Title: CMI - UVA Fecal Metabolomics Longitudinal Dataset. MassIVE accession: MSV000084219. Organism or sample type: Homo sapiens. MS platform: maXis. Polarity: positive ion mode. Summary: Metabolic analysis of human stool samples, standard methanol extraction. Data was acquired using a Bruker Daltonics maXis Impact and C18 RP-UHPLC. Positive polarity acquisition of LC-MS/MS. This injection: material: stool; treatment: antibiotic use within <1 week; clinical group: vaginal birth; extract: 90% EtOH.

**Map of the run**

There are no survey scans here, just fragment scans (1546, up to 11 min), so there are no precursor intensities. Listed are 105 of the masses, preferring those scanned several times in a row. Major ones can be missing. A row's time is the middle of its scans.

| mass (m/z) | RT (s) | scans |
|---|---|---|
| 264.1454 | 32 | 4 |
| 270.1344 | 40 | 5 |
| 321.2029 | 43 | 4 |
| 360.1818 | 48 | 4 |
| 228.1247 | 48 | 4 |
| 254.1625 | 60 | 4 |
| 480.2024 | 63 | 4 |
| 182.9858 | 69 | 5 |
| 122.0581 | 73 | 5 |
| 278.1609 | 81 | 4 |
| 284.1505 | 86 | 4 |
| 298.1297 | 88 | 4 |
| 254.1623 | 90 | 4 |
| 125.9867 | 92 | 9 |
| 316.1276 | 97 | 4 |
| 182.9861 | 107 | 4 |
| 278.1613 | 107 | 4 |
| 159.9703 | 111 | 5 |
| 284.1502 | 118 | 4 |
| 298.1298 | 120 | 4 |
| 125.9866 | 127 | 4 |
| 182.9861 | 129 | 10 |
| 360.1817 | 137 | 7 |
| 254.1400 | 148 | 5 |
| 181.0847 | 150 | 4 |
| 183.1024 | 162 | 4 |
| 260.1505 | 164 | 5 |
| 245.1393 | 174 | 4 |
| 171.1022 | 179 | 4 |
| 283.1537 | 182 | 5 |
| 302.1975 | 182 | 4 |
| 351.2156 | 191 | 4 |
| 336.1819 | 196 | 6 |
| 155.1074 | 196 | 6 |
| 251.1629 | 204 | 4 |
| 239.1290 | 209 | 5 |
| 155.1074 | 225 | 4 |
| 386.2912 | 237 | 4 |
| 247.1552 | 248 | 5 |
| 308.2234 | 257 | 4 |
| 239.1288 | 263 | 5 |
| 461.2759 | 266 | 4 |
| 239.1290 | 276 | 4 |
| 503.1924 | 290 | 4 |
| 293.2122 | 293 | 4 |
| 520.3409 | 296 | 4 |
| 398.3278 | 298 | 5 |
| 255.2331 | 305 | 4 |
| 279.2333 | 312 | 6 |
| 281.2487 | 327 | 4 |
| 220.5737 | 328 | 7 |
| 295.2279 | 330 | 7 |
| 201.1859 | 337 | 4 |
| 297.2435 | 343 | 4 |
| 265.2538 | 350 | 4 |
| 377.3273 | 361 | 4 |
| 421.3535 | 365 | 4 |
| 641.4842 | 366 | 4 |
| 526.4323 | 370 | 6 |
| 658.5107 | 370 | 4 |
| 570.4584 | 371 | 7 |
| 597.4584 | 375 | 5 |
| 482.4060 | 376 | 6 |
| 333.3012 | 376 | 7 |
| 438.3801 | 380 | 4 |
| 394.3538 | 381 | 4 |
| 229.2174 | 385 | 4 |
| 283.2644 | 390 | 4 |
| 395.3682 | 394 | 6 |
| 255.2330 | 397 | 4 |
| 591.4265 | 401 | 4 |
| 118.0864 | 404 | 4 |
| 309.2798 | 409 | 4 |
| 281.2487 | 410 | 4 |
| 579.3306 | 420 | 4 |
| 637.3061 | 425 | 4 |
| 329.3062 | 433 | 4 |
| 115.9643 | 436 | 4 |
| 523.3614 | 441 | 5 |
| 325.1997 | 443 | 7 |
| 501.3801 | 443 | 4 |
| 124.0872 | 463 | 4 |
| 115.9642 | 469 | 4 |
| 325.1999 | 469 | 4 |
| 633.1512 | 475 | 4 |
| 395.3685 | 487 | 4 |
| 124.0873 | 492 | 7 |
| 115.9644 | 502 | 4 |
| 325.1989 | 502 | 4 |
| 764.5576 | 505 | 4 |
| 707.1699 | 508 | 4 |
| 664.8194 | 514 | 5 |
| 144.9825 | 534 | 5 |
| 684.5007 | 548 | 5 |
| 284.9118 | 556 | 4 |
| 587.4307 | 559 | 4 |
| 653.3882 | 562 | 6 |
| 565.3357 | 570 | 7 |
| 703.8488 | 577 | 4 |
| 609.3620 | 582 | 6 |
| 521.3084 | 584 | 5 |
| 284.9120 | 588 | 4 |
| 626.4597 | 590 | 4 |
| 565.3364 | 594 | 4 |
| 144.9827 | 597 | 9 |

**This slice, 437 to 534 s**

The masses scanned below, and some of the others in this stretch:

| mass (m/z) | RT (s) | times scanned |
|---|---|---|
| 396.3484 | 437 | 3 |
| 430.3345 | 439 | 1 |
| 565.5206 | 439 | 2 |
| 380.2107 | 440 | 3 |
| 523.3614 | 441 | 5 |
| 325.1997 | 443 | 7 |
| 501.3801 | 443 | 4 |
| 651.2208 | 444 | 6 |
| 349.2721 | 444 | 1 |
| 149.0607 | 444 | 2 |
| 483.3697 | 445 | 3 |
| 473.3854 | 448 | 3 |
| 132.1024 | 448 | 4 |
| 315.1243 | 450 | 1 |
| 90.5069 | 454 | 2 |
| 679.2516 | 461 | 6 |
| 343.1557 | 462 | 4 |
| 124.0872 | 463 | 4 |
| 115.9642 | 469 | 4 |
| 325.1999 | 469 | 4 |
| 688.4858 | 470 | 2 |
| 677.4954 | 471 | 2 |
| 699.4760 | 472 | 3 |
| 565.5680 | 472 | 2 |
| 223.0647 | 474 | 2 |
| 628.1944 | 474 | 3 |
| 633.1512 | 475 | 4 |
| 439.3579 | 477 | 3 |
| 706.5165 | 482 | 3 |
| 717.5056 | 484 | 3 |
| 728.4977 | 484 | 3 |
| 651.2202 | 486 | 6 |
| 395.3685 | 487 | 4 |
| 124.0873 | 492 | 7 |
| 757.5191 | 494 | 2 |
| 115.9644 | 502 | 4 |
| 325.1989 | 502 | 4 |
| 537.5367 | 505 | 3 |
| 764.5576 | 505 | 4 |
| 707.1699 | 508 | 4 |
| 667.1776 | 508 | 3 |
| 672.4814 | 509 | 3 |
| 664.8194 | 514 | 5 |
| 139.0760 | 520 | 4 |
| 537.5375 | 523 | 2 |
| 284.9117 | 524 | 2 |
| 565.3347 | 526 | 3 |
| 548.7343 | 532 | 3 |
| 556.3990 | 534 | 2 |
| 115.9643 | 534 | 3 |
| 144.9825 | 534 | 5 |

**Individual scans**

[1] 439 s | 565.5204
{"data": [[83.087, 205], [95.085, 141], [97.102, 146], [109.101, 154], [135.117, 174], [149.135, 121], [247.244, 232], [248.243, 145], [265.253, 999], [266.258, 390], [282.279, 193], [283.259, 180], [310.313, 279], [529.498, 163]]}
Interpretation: Ion formula C36H69O4+; adduct and structure open. This scan alone may not settle the call.

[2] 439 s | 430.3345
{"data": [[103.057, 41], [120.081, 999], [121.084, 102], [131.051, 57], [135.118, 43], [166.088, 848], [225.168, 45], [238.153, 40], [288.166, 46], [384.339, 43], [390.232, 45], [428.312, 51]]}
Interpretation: Ion formula C27H44NO3+; adduct and structure open. This scan alone may not settle the call.
Fragment ions:
  m/z 120.081 C8H10N+
  m/z 135.118 C10H15+
  m/z 166.088 C9H12NO2+

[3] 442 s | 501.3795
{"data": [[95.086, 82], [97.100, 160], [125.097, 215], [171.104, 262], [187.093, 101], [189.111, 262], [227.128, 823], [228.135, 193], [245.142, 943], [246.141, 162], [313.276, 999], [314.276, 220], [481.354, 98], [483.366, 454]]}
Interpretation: Ion formula C28H53O7+; adduct and structure open. This scan alone may not settle the call.

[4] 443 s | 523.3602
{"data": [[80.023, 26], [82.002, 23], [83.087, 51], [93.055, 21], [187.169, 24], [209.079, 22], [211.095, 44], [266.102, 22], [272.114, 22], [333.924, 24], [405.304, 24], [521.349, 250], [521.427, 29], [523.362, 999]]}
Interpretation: Best ion formula, uncertain: C28H52NaO7+. This scan alone may not settle the call.

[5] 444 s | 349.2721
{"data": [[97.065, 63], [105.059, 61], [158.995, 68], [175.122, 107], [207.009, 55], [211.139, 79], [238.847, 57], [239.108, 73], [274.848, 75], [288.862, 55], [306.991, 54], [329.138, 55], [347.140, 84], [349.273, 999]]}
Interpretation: Best ion formula, uncertain: C20H38NaO3+. Another ion of the same compound would help confirm this.

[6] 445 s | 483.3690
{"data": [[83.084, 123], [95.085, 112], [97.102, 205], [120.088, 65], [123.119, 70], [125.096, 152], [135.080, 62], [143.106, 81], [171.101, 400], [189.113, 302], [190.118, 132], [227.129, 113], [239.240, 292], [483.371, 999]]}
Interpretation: Fragments with one fitting formula: 125.096 C8H13O+, 97.102 C7H13+, 95.085 C7H11+.

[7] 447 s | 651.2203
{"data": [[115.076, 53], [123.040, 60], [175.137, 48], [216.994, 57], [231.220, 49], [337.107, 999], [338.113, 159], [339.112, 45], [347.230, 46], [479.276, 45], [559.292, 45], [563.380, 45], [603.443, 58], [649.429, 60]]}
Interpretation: Ion formula C36H36NaO10+; adduct and structure open. This scan alone may not settle the call.
Fragment ions:
  m/z 115.076 C6H11O2+

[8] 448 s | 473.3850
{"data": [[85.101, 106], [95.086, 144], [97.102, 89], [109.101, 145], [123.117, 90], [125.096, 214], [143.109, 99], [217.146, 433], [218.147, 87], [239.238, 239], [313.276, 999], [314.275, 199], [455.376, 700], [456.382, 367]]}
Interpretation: Ion formula C27H53O6+; adduct and structure open. Class: Glycerolipids.
Fragment ions:
  m/z 85.101 C6H13+
  m/z 95.086 C7H11+
  m/z 97.102 C7H13+
  m/z 109.101 C8H13+
  m/z 123.117 C9H15+
  m/z 125.096 C8H13O+
  m/z 239.238 C16H31O+
  m/z 455.376 C27H51O5+ (H2O lost)

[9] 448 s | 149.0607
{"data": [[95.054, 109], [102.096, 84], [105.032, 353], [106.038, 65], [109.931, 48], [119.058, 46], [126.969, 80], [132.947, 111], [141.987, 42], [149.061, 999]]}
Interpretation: Ion formula C9H9O2+; adduct and structure open. This scan alone may not settle the call.

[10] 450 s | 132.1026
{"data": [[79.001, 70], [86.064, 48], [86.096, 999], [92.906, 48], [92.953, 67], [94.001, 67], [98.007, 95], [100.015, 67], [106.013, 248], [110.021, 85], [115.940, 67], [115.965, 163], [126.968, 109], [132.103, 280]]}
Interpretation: Ion C6H14NO2+, likely [M+H]+ of C6H13NO2; structure open. Class: Carboxylic acids and derivatives. This scan alone may not settle the call.
Structure candidates for C6H13NO2 [M+H]+, most likely first:
  Leucine, CC(C)CC(N)C(=O)O, p=0.48
  Isoleucine, CCC(C)C(N)C(=O)O, p=0.06
  something else, p=0.46
Fragment ions:
  m/z 86.096 C5H12N+ (CH2O2 lost)
  m/z 132.103 precursor

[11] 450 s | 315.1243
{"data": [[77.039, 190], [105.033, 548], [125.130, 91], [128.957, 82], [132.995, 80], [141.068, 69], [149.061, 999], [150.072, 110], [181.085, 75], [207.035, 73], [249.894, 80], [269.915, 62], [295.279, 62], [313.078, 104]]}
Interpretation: Tentatively Diethylene glycol dibenzoate, O=C(OCCOCCOC(=O)c1ccccc1)c1ccccc1 or a related isomer (C18H18O5, [M+H]+). This scan alone may not settle the call.
Structure candidates for C18H18O5 [M+H]+, most likely first:
  Diethylene glycol dibenzoate, O=C(OCCOCCOC(=O)c1ccccc1)c1ccccc1, p=0.36
  something else, p=0.64
Fragment ions:
  m/z 77.039 C6H5+
  m/z 105.033 C7H5O+
  m/z 149.061 C9H9O2+ (C9H10O3 lost)

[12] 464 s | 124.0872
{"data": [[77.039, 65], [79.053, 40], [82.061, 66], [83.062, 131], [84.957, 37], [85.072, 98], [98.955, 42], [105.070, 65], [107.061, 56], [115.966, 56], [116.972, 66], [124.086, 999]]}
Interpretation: Ion formula C6H10N3+; adduct and structure open.

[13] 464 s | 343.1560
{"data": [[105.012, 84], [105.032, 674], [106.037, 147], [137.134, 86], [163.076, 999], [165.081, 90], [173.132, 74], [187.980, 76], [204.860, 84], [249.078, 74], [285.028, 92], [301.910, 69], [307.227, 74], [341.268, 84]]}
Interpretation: Tentatively Di(propylene glycol) dibenzoate, CC(COCC(C)OC(=O)c1ccccc1)OC(=O)c1ccccc1 or a related isomer (C20H22O5, [M+H]+).
Structure candidates for C20H22O5 [M+H]+, most likely first:
  Di(propylene glycol) dibenzoate, CC(COCC(C)OC(=O)c1ccccc1)OC(=O)c1ccccc1, p=0.43
  2-(2-benzoyloxypropoxy)propyl benzoate, CC(COC(=O)c1ccccc1)OCC(C)OC(=O)c1ccccc1, p=0.22
  3-(3-benzoyloxypropoxy)propyl benzoate, O=C(OCCCOCCCOC(=O)c1ccccc1)c1ccccc1, p=0.07
  something else, p=0.28
Fragment ions:
  m/z 163.076 C10H11O2+ (C10H12O3 lost)
  m/z 173.132 C13H17+ (C7H6O5 lost)

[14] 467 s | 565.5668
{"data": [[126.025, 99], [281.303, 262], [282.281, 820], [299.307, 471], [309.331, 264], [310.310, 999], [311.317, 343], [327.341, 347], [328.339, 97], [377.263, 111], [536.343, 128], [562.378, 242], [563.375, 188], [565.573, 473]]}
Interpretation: Tentatively N-[2-(hexadecanoylamino)ethyl]octadecanamide, CCCCCCCCCCCCCCCCCC(=O)NCCNC(=O)CCCCCCCCCCCCCCC or a related isomer (C36H72N2O2, [M+H]+). This scan alone may not settle the call.
Fragment ions:
  m/z 282.281 C18H36NO+
  m/z 299.307 C18H39N2O+
  m/z 310.310 C20H40NO+
  m/z 565.573 precursor

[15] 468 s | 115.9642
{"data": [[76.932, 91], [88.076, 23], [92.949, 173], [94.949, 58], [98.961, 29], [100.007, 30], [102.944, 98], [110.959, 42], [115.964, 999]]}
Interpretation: Likely inorganic or metal-containing ion.

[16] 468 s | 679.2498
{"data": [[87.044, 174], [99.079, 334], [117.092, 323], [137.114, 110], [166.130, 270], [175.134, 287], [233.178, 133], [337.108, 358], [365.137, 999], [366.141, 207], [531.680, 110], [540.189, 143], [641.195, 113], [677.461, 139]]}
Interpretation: Fragments with one fitting formula: 117.092 C6H13O2+, 87.044 C4H7O2+.

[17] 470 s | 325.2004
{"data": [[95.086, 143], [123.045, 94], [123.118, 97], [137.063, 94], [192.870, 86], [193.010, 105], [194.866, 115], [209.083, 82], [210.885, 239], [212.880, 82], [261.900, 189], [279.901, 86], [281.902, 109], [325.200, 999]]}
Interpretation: Fragments with one fitting formula: 123.045 C7H7O2+, 95.086 C7H11+.

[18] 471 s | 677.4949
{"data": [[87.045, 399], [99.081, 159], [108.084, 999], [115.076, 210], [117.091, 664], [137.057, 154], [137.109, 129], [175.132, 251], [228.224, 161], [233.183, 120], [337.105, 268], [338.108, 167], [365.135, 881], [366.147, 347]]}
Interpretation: Fragments with one fitting formula: 117.091 C6H13O2+, 115.076 C6H11O2+, 99.081 C6H11O+.

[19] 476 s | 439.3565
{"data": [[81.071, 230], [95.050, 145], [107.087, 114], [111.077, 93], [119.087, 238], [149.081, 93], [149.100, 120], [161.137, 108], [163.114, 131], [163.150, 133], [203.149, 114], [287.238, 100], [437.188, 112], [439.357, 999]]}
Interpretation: Best ion formula, uncertain: C30H47O2+. This scan alone may not settle the call.

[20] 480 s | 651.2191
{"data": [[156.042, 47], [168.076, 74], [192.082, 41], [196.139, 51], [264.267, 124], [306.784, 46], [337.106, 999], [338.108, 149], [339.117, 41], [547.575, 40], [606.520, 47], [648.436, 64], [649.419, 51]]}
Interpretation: Best ion formula, uncertain: C36H36NaO10+. This scan alone may not settle the call.
Fragment ions:
  m/z 337.106 C18H18NaO5+

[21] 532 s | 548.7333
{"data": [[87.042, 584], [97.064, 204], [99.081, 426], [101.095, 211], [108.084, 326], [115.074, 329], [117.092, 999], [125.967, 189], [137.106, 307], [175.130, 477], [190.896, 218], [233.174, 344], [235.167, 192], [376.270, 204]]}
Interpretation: Fragments with one fitting formula: 117.092 C6H13O2+, 99.081 C6H11O+.

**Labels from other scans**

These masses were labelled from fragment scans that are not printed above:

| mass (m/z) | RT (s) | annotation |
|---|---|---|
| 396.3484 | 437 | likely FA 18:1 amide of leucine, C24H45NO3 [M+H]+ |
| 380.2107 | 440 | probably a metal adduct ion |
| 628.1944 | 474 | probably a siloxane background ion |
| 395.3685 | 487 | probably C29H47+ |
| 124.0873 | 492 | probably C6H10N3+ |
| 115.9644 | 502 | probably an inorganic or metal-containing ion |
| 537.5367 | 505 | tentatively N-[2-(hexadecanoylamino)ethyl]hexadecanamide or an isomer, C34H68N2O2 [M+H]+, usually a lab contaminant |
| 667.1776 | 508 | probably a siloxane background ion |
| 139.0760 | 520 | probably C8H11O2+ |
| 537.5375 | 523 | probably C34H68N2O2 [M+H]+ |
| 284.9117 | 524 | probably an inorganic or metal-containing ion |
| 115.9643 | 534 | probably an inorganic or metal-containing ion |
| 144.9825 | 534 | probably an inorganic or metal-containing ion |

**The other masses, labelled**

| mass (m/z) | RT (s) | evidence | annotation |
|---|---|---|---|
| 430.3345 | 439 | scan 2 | probably C27H44NO3+ |
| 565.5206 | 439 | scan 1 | probably C36H69O4+ |
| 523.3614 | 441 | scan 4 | tentatively C28H52NaO7+ |
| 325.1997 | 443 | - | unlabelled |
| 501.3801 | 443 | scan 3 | probably C28H53O7+ |
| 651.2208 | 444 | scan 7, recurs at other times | probably C36H36NaO10+ (perhaps background, or a peak's tail) |
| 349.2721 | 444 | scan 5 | tentatively C20H38NaO3+ |
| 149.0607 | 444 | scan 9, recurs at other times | probably C9H9O2+ (perhaps background, or a peak's tail) |
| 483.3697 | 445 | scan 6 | unlabelled |
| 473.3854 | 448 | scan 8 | C27H53O6+ |
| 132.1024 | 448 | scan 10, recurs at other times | probably C6H13NO2 [M+H]+ (perhaps background, or a peak's tail) |
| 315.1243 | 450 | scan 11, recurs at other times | tentatively Diethylene glycol dibenzoate or an isomer, C18H18O5 [M+H]+, usually a lab contaminant (perhaps background, or a peak's tail) |
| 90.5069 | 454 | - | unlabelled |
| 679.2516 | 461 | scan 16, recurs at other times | unlabelled (perhaps background, or a peak's tail) |
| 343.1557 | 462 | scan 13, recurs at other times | tentatively Di(propylene glycol) dibenzoate or an isomer, C20H22O5 [M+H]+, usually a lab contaminant (perhaps background, or a peak's tail) |
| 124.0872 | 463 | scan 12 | probably C6H10N3+ |
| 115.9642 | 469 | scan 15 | probably an inorganic or metal-containing ion |
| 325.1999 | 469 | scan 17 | unlabelled |
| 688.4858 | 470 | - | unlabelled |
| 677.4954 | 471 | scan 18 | unlabelled |
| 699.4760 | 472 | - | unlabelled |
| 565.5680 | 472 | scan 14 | tentatively N-[2-(hexadecanoylamino)ethyl]octadecanamide or an isomer, C36H72N2O2 [M+H]+, usually a lab contaminant |
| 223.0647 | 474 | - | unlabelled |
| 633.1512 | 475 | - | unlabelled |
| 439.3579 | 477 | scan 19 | tentatively C30H47O2+ |
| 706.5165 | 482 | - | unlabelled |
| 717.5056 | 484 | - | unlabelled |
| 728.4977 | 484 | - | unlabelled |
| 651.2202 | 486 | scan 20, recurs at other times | tentatively C36H36NaO10+ (perhaps background, or a peak's tail) |
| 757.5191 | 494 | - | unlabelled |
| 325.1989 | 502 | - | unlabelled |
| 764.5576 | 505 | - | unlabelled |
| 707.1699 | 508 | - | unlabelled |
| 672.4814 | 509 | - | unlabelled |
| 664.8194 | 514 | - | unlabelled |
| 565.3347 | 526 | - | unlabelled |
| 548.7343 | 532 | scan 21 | unlabelled |
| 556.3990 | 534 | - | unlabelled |